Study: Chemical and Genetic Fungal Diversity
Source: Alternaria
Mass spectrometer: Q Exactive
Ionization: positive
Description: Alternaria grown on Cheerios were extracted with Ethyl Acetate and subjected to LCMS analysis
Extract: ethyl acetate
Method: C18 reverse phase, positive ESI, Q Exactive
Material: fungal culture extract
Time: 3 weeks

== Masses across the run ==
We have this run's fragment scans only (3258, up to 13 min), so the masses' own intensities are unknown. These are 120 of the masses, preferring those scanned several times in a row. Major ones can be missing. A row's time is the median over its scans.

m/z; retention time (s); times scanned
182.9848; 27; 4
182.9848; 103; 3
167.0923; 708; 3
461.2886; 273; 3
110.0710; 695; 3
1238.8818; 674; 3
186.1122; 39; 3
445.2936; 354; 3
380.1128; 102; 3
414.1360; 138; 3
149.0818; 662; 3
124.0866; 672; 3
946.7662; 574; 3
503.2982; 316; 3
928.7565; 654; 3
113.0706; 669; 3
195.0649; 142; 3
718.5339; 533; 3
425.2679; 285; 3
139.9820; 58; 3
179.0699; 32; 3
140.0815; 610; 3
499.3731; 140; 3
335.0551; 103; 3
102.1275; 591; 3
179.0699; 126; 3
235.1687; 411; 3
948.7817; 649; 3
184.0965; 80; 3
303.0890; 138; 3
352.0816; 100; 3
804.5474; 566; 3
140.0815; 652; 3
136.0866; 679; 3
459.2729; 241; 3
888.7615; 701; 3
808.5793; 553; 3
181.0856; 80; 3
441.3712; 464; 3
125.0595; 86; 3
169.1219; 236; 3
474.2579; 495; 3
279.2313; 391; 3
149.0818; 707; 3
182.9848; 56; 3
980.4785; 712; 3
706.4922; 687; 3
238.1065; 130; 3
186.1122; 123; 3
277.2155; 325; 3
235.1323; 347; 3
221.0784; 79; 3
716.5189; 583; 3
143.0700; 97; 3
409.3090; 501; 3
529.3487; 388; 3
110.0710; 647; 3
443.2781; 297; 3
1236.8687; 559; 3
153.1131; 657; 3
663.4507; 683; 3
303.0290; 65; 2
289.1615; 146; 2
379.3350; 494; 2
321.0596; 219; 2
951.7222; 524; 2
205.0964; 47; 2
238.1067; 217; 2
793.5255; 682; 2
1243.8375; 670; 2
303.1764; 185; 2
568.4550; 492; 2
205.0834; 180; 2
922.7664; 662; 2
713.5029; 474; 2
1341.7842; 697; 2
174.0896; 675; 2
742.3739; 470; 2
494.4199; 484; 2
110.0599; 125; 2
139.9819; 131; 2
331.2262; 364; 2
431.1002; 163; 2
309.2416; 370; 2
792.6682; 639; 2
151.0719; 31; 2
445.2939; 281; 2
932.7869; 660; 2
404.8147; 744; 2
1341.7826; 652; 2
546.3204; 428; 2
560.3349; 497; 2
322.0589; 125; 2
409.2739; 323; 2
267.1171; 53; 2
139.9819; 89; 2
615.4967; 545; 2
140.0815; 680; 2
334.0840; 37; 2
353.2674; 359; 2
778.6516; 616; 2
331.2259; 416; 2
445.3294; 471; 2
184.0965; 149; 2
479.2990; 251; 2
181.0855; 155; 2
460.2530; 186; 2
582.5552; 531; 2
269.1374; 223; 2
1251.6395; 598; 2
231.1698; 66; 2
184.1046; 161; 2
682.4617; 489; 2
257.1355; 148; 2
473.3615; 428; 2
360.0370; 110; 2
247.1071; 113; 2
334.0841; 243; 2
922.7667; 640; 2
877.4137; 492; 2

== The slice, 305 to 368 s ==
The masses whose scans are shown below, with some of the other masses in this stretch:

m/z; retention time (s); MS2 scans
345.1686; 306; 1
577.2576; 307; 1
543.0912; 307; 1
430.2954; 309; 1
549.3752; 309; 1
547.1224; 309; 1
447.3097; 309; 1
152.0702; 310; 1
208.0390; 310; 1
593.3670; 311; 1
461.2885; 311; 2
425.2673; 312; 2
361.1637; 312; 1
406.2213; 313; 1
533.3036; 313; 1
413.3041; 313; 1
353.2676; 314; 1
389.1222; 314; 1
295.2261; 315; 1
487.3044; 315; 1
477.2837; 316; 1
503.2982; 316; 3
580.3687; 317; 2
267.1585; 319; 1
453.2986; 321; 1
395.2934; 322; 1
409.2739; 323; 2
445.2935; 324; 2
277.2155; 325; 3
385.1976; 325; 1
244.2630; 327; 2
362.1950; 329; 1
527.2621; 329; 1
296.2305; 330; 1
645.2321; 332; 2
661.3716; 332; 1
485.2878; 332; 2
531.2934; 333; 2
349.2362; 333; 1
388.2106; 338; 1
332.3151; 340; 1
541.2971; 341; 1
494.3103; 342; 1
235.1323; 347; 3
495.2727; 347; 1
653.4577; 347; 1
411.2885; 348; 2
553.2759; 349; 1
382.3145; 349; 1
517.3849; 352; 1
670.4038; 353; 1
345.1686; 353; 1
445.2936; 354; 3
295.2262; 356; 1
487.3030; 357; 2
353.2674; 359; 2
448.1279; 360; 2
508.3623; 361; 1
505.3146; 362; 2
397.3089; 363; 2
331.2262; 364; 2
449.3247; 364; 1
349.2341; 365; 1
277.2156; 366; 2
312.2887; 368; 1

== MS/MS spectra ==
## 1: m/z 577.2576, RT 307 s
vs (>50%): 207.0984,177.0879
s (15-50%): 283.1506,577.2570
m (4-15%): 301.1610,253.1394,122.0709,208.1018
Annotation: No confident formula. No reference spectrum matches.

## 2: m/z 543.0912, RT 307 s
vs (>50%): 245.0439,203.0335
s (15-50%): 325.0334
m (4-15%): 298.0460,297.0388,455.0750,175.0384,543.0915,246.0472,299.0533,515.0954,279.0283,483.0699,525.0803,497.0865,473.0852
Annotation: C29H19O11+; most likely C29H18O11 as [M+H]+. No structure assigned. (p = 0.89).
Peak assignments: 543.0915 = C29H19O11+ precursor | 525.0803 = C29H17O10+ loss of H2O | 515.0954 = C28H19O10+ loss of CO | 497.0865 = C28H17O9+ loss of CH2O2 | 483.0699 = C27H15O9+ loss of C2H4O2 | 473.0852 = C26H17O9+ loss of C3H2O2 | 455.0750 = C26H15O8+ loss of C3H4O3 | 325.0334 = C17H9O7+ | 299.0533 = C16H11O6+ | 298.0460 = C16H10O6+• | 297.0388 = C16H9O6+ | 245.0439 = C13H9O5+ | 203.0335 = C11H7O4+ | 175.0384 = C10H7O3+

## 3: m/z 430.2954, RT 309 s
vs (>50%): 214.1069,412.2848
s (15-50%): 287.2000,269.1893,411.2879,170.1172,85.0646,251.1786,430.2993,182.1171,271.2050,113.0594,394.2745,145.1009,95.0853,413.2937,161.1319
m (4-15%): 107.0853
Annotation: Tentatively CCC(C)c1c(O)c(C(=O)C2C3C(C)CC(C)CC3C=CC2C2(C)OC2C)c(O)n1C (C26H39NO4, [M+H]+). (p = 0.53).
Candidates for C26H39NO4 [M+H]+, with the chance of each: CCC(C)c1c(O)c(C(=O)C2C3C(C)CC(C)CC3C=CC2C2(C)OC2C)c(O)n1C 0.53 | C=C(C(C)O)C1C=CC2CC(C)CC(C)C2C1C(O)=C1C(=O)C(C(C)CC)N(C)C1=O 0.06 | CC1=CC2CC(C)CC(C)C2C(C(=O)C2=C(O)C(C(C)C)N(C)C2=O)C1C1(C)OC1C 0.05 | CC(C)CC1C(=O)C(=C(O)C2C3C(C)CC(C)CC3C=CC2C2(C)OC2C)C(=O)N1C 0.03 | none of these 0.33
Peak assignments: 430.2993 = C26H40NO4+ precursor | 412.2848 = C26H38NO3+ loss of H2O | 394.2745 = C26H36NO2+ loss of 2 H2O | 287.2000 = C19H27O2+ | 271.2050 = C19H27O+ | 269.1893 = C19H25O+ | 251.1786 = C19H23+ | 214.1069 = C10H16NO4+ | 182.1171 = C10H16NO2+ | 170.1172 = C9H16NO2+ | 161.1319 = C12H17+ | 145.1009 = C11H13+ | 113.0594 = C6H9O2+ | 107.0853 = C8H11+ | 95.0853 = C7H11+ | 85.0646 = C5H9O+

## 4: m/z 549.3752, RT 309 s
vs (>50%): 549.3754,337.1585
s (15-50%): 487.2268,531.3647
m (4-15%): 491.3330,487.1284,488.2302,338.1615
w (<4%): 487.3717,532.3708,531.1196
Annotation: Composition C30H54NaO7+; not identified further. A better scan would help confirm this.

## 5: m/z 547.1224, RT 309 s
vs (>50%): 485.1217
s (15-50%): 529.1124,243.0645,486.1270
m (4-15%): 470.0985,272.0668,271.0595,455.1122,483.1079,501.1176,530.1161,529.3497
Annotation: C29H23O11+; most likely C29H22O11 as [M+H]+. No structure assigned. (p = 0.81).
Peak assignments: 529.1124 = C29H21O10+ loss of H2O | 501.1176 = C28H21O9+ loss of CH2O2 | 485.1217 = C28H21O8+ loss of CH2O3 | 483.1079 = C28H19O8+ loss of CH2O2 + H2O | 455.1122 = C27H19O7+ loss of C2H4O4 | 271.0595 = C15H11O5+ | 243.0645 = C14H11O4+

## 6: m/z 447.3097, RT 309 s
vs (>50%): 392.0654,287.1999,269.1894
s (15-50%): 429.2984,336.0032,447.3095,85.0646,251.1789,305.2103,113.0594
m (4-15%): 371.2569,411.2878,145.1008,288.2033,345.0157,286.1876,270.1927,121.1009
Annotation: C27H43O5+; most likely C27H42O5 as [M+H]+. No structure assigned. (p = 0.74).
Peak assignments: 447.3095 = C27H43O5+ precursor | 429.2984 = C27H41O4+ loss of H2O | 411.2878 = C27H39O3+ loss of 2 H2O | 371.2569 = C24H35O3+ loss of C3H8O2 | 305.2103 = C19H29O3+ | 287.1999 = C19H27O2+ | 269.1894 = C19H25O+ | 145.1008 = C11H13+ | 121.1009 = C9H13+ | 113.0594 = C6H9O2+ | 85.0646 = C5H9O+

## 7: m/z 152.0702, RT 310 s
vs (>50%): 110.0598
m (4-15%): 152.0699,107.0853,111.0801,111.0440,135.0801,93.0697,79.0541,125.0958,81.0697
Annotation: Tentatively Acetaminophen, CC(=O)Nc1ccc(O)cc1 (C8H9NO2, [M+H]+). (p = 0.50).
Candidates for C8H9NO2 [M+H]+, with the chance of each: Acetaminophen, CC(=O)Nc1ccc(O)cc1 0.50 | 3-Acetamidophenol, CC(=O)Nc1cccc(O)c1 0.13 | N-(6-oxocyclohexa-1,4-dien-1-yl)acetamide, CC(=O)NC1=CCC=CC1=O 0.03 | none of these 0.34
Peak assignments: 152.0699 = C8H10NO2+ precursor | 111.0440 = C6H7O2+ loss of C2H3N | 110.0598 = C6H8NO+ loss of C2H2O | 93.0697 = C7H9+ loss of CHNO2 | 81.0697 = C6H9+ loss of C2HNO2 | 79.0541 = C6H7+ loss of C2H3NO2

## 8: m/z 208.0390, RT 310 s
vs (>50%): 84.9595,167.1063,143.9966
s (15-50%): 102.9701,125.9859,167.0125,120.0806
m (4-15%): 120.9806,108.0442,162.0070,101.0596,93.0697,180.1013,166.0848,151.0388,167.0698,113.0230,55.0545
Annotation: Reads as calcium adduct ion (CaC7H10N3O2+). (p = 0.53)

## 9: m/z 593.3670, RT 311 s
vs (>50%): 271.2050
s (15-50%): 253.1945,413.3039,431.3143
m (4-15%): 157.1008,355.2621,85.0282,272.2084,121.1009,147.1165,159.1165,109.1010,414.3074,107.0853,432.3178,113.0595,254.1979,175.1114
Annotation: Tentatively CC1C2C(CC3C4CC=C5CC(O)CCC5(C)C4CCC32C)OC12CCC(C)(COC1OC(CO)C(O)C(O)C1O)O2 or a related isomer (C33H52O9, [M+H]+). (p = 0.50). Likely class: Steroids and steroid derivatives.
Peak assignments: 431.3143 = C27H43O4+ | 413.3039 = C27H41O3+ | 355.2621 = C24H35O2+ | 271.2050 = C19H27O+ | 253.1945 = C19H25+ | 175.1114 = C12H15O+ | 159.1165 = C12H15+ | 157.1008 = C12H13+ | 147.1165 = C11H15+ | 121.1009 = C9H13+ | 113.0595 = C6H9O2+ | 109.1010 = C8H13+ | 107.0853 = C8H11+ | 85.0282 = C4H5O2+

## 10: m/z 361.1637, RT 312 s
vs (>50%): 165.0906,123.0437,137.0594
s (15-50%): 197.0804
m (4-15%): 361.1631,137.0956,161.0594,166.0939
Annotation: C20H25O6+; most likely C20H24O6 as [M+H]+. No structure assigned. (p = 0.90).
Candidates for C20H24O6 [M+H]+, with the chance of each: CCCc1c(OCCCCc2cccc(O)c2O)ccc(C(=O)O)c1O 0.14 | none of these 0.86
Peak assignments: 361.1631 = C20H25O6+ precursor | 197.0804 = C10H13O4+ | 165.0906 = C10H13O2+ | 161.0594 = C10H9O2+ | 137.0956 = C9H13O+ | 137.0594 = C8H9O2+ | 123.0437 = C7H7O2+

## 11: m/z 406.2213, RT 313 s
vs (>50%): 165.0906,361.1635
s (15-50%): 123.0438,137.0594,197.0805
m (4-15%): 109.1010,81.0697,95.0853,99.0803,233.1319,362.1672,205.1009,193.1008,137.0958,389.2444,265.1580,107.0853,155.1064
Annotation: C22H32NO6+; most likely C22H28O6 as [M+NH4]+. No structure assigned. (p = 0.86).
Peak assignments: 361.1635 = C20H25O6+ loss of C2H7N | 265.1580 = C19H21O+ | 205.1009 = C16H13+ | 197.0805 = C10H13O4+ | 193.1008 = C15H13+ | 165.0906 = C10H13O2+ | 155.1064 = C9H15O2+ | 137.0958 = C9H13O+ | 137.0594 = C8H9O2+ | 123.0438 = C7H7O2+ | 109.1010 = C8H13+ | 107.0853 = C8H11+ | 99.0803 = C6H11O+ | 95.0853 = C7H11+ | 81.0697 = C6H9+

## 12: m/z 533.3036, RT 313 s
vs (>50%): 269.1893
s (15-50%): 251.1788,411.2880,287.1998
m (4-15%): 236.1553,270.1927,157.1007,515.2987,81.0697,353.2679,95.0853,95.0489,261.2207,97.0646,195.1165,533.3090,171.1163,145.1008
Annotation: Tentative composition C29H45N2O5S+. (p = 0.82).
Peak assignments: 533.3090 = C29H45N2O5S+ precursor | 353.2679 = C21H37O4+ | 287.1998 = C19H27O2+ | 269.1893 = C19H25O+ | 261.2207 = C18H29O+ | 171.1163 = C13H15+ | 157.1007 = C12H13+ | 145.1008 = C11H13+ | 97.0646 = C6H9O+ | 95.0853 = C7H11+ | 95.0489 = C6H7O+ | 81.0697 = C6H9+

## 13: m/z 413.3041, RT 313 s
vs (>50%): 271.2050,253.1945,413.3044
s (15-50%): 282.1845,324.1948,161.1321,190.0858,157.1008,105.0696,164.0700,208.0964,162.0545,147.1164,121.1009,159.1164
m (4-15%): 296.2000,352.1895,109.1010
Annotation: C27H41O3+; most likely C27H40O3 as [M+H]+. No structure assigned. (p = 0.80).
Candidates for C27H40O3 [M+H]+, with the chance of each: Episceptrumgenin, C=C1CCC2(OC1)OC1CC3C4CC=C5CC(O)CCC5(C)C4CCC3(C)C1C2C 0.16 | C=C1CCC2(OC1)OC1CC3C4CC=C5CCCC(O)C5(C)C4CCC3(C)C1C2C 0.11 | none of these 0.73
Peak assignments: 413.3044 = C27H41O3+ precursor | 271.2050 = C19H27O+ | 253.1945 = C19H25+ | 161.1321 = C12H17+ | 159.1164 = C12H15+ | 157.1008 = C12H13+ | 147.1164 = C11H15+ | 121.1009 = C9H13+ | 109.1010 = C8H13+ | 105.0696 = C8H9+

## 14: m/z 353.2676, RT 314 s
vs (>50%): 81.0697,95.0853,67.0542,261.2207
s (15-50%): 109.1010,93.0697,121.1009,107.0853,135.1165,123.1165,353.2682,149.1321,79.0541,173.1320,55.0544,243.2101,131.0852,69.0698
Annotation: Lipid MG 18:3 (C21H36O4, [M+H]+); chains and positions are not fixed. (p = 0.93).
Peak assignments: 353.2682 = C21H37O4+ precursor | 261.2207 = C18H29O+ loss of C3H8O3 | 243.2101 = C18H27+ | 173.1320 = C13H17+ | 149.1321 = C11H17+ | 135.1165 = C10H15+ | 131.0852 = C10H11+ | 123.1165 = C9H15+ | 121.1009 = C9H13+ | 109.1010 = C8H13+ | 107.0853 = C8H11+ | 95.0853 = C7H11+ | 93.0697 = C7H9+ | 81.0697 = C6H9+ | 79.0541 = C6H7+ | 69.0698 = C5H9+ | 67.0542 = C5H7+ | 55.0544 = C4H7+

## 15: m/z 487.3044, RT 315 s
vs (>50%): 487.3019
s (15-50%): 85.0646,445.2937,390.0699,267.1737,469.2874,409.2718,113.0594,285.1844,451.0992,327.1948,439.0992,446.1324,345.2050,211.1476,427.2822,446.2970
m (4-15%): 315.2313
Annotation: C29H43O6+; most likely C29H42O6 as [M+H]+. No structure assigned. (p = 0.83). Likely class: Steroids and steroid derivatives.
Peak assignments: 487.3019 = C29H43O6+ precursor | 445.2937 = C27H41O5+ loss of C2H2O | 427.2822 = C27H39O4+ loss of C2H4O2 | 409.2718 = C27H37O3+ loss of C2H6O3 | 345.2050 = C21H29O4+ | 327.1948 = C21H27O3+ | 315.2313 = C21H31O2+ | 285.1844 = C19H25O2+ | 267.1737 = C19H23O+ | 211.1476 = C16H19+ | 113.0594 = C6H9O2+ | 85.0646 = C5H9O+

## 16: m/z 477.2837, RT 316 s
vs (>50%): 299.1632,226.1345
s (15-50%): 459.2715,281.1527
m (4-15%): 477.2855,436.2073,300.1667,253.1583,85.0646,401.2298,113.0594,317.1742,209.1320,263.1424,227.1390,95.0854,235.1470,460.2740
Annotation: C27H41O7+; most likely C27H40O7 as [M+H]+. No structure assigned. (p = 0.82).
Peak assignments: 477.2855 = C27H41O7+ precursor | 459.2715 = C27H39O6+ loss of H2O | 317.1742 = C19H25O4+ | 299.1632 = C19H23O3+ | 253.1583 = C18H21O+ | 235.1470 = C18H19+ | 226.1345 = C16H18O+• | 209.1320 = C16H17+ | 113.0594 = C6H9O2+ | 95.0854 = C7H11+ | 85.0646 = C5H9O+

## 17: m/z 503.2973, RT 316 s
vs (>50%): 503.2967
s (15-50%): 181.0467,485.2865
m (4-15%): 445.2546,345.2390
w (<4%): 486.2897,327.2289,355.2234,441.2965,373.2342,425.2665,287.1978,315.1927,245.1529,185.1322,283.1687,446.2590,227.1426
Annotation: Tentative composition C29H43O7+. A better scan would help confirm this.

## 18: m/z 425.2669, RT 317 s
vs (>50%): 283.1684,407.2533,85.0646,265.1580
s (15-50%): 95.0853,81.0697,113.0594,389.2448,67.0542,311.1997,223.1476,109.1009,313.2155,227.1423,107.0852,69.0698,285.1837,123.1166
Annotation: Low-mass fragments fit 123.1166 C9H15+, 113.0594 C6H9O2+, 109.1009 C8H13+, 107.0852 C8H11+, 95.0853 C7H11+, 85.0646 C5H9O+, 81.0697 C6H9+, 69.0698 C5H9+, 67.0542 C5H7+. No confident formula. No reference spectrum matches.

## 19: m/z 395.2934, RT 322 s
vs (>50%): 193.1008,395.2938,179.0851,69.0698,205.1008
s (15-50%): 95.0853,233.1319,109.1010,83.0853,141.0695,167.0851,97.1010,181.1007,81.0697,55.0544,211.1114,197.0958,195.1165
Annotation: Tentative composition C27H39O2+. (p = 0.88).
Peak assignments: 395.2938 = C27H39O2+ precursor | 211.1114 = C15H15O+ | 205.1008 = C16H13+ | 197.0958 = C14H13O+ | 195.1165 = C15H15+ | 193.1008 = C15H13+ | 181.1007 = C14H13+ | 179.0851 = C14H11+ | 167.0851 = C13H11+ | 141.0695 = C11H9+ | 109.1010 = C8H13+ | 97.1010 = C7H13+ | 95.0853 = C7H11+ | 83.0853 = C6H11+ | 81.0697 = C6H9+ | 69.0698 = C5H9+ | 55.0544 = C4H7+

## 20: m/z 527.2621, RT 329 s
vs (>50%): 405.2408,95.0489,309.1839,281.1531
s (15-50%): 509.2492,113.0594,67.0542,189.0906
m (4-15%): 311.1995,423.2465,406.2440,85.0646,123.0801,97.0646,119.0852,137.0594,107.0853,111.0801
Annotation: Composition C30H39O8+; not identified further. (p = 0.94).
Peak assignments: 405.2408 = C27H33O3+ | 311.1995 = C21H27O2+ | 309.1839 = C21H25O2+ | 281.1531 = C19H21O2+ | 189.0906 = C12H13O2+ | 137.0594 = C8H9O2+ | 123.0801 = C8H11O+ | 119.0852 = C9H11+ | 113.0594 = C6H9O2+ | 111.0801 = C7H11O+ | 107.0853 = C8H11+ | 97.0646 = C6H9O+ | 95.0489 = C6H7O+ | 85.0646 = C5H9O+ | 67.0542 = C5H7+

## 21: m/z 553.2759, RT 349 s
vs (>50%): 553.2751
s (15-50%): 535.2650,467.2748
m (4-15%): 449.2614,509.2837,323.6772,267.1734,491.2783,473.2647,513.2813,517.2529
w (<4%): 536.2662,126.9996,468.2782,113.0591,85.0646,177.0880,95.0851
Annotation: C30H42NaO8+; most likely C30H42O8 as [M+Na]+. No structure assigned. (p = 0.98).
Peak assignments: 553.2751 = C30H42NaO8+ precursor | 535.2650 = C30H40NaO7+ loss of H2O | 473.2647 = C29H38NaO4+ loss of CH4O4 | 467.2748 = C27H40NaO5+ loss of C3H2O3 | 267.1734 = C19H23O+ | 177.0880 = C9H14NaO2+ | 126.9996 = C3H4NaO4+ | 113.0591 = C6H9O2+ | 95.0851 = C7H11+ | 85.0646 = C5H9O+

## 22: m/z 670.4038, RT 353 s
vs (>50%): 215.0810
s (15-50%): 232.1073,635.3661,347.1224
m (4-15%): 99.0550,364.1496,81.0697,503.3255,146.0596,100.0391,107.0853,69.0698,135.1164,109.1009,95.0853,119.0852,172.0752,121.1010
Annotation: Tentative composition C37H56N3O8+. (p = 0.59).
Peak assignments: 635.3661 = C37H51N2O7+ loss of H2O + NH3 | 503.3255 = C32H43N2O3+ | 364.1496 = C17H22N3O6+ | 347.1224 = C17H19N2O6+ | 232.1073 = C12H14N3O2+ | 215.0810 = C12H11N2O2+ | 172.0752 = C11H10NO+ | 146.0596 = C9H8NO+ | 135.1164 = C10H15+ | 121.1010 = C9H13+ | 119.0852 = C9H11+ | 109.1009 = C8H13+ | 107.0853 = C8H11+ | 100.0391 = C4H6NO2+ | 99.0550 = C4H7N2O+ | 95.0853 = C7H11+ | 81.0697 = C6H9+ | 69.0698 = C5H9+

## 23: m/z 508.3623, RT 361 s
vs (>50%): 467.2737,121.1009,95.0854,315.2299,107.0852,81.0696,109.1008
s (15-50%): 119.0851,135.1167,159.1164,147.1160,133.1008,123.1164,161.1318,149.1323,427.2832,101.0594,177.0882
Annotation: Tentative composition C29H50NO6+. (p = 0.82).
Peak assignments: 427.2832 = C27H39O4+ | 161.1318 = C12H17+ | 159.1164 = C12H15+ | 149.1323 = C11H17+ | 147.1160 = C11H15+ | 135.1167 = C10H15+ | 133.1008 = C10H13+ | 123.1164 = C9H15+ | 121.1009 = C9H13+ | 119.0851 = C9H11+ | 109.1008 = C8H13+ | 107.0852 = C8H11+ | 101.0594 = C5H9O2+ | 95.0854 = C7H11+ | 81.0696 = C6H9+

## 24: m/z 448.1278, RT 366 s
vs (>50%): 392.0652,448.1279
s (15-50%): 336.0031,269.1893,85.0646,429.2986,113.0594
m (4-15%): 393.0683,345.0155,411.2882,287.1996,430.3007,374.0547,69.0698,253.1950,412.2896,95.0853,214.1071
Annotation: Reads as metal adduct ion. (p = 0.50)

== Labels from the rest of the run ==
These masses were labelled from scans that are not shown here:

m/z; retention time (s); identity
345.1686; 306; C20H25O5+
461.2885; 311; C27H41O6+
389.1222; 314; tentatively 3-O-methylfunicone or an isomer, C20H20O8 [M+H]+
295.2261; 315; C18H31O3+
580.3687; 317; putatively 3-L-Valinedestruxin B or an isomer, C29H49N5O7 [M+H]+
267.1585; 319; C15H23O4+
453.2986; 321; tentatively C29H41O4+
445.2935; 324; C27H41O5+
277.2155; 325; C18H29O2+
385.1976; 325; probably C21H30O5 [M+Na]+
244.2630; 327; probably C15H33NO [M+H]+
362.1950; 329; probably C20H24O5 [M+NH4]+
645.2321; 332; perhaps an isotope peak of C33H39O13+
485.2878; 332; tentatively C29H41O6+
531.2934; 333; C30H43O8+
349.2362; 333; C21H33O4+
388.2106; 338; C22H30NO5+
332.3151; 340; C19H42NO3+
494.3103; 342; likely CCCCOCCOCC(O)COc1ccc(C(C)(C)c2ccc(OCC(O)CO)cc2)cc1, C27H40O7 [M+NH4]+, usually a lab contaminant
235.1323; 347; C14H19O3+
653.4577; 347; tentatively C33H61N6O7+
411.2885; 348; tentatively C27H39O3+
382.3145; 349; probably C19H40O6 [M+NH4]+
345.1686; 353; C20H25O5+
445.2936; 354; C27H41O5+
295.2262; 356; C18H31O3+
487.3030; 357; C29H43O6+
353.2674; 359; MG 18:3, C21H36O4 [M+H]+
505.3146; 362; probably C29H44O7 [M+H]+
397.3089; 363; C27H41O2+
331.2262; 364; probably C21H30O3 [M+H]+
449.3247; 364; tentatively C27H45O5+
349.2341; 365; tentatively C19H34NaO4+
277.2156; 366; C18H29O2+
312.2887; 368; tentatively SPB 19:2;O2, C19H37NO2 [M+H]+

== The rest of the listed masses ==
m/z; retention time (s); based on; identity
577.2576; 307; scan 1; unlabelled
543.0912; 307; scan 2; probably C29H18O11 [M+H]+
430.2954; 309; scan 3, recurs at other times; tentatively CCC(C)c1c(O)c(C(=O)C2C3C(C)CC(C)CC3C=CC2C2(C)OC2C)c(O)n1C, C26H39NO4 [M+H]+ (perhaps background, or a peak's tail)
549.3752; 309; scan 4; probably C30H54NaO7+
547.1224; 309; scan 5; probably C29H22O11 [M+H]+
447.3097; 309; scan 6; probably C27H42O5 [M+H]+
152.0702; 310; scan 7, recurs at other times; tentatively Acetaminophen, C8H9NO2 [M+H]+ (perhaps background, or a peak's tail)
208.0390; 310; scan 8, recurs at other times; probably a calcium adduct ion (perhaps background, or a peak's tail)
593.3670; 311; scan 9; tentatively CC1C2C(CC3C4CC=C5CC(O)CCC5(C)C4CCC32C)OC12CCC(C)(COC1OC(CO)C(O)C(O)C1O)O2 or an isomer, C33H52O9 [M+H]+
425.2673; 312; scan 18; unlabelled
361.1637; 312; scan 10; probably C20H24O6 [M+H]+
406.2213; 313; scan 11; probably C22H28O6 [M+NH4]+
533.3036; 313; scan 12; tentatively C29H45N2O5S+
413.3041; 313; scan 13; probably C27H40O3 [M+H]+
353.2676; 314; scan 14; MG 18:3, C21H36O4 [M+H]+
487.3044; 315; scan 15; probably C29H42O6 [M+H]+
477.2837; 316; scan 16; probably C27H40O7 [M+H]+
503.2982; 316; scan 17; tentatively C29H43O7+
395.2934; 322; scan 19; tentatively C27H39O2+
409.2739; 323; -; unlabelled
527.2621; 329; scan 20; C30H39O8+
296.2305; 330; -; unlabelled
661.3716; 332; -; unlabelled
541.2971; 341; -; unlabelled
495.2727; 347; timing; probably [M+H-2H2O]+ of the molecule that gives 553.2759 (C30H42O8)
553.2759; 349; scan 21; probably C30H42O8 [M+Na]+
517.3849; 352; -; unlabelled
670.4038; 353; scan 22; tentatively C37H56N3O8+
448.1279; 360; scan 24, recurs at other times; probably a metal adduct ion (perhaps background, or a peak's tail)
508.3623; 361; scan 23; tentatively C29H50NO6+

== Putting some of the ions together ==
- At 349 s, 2 masses probably come from one molecule, C30H42O8: 553.2759 [M+Na]+ and 495.2727 [M+H-2H2O]+.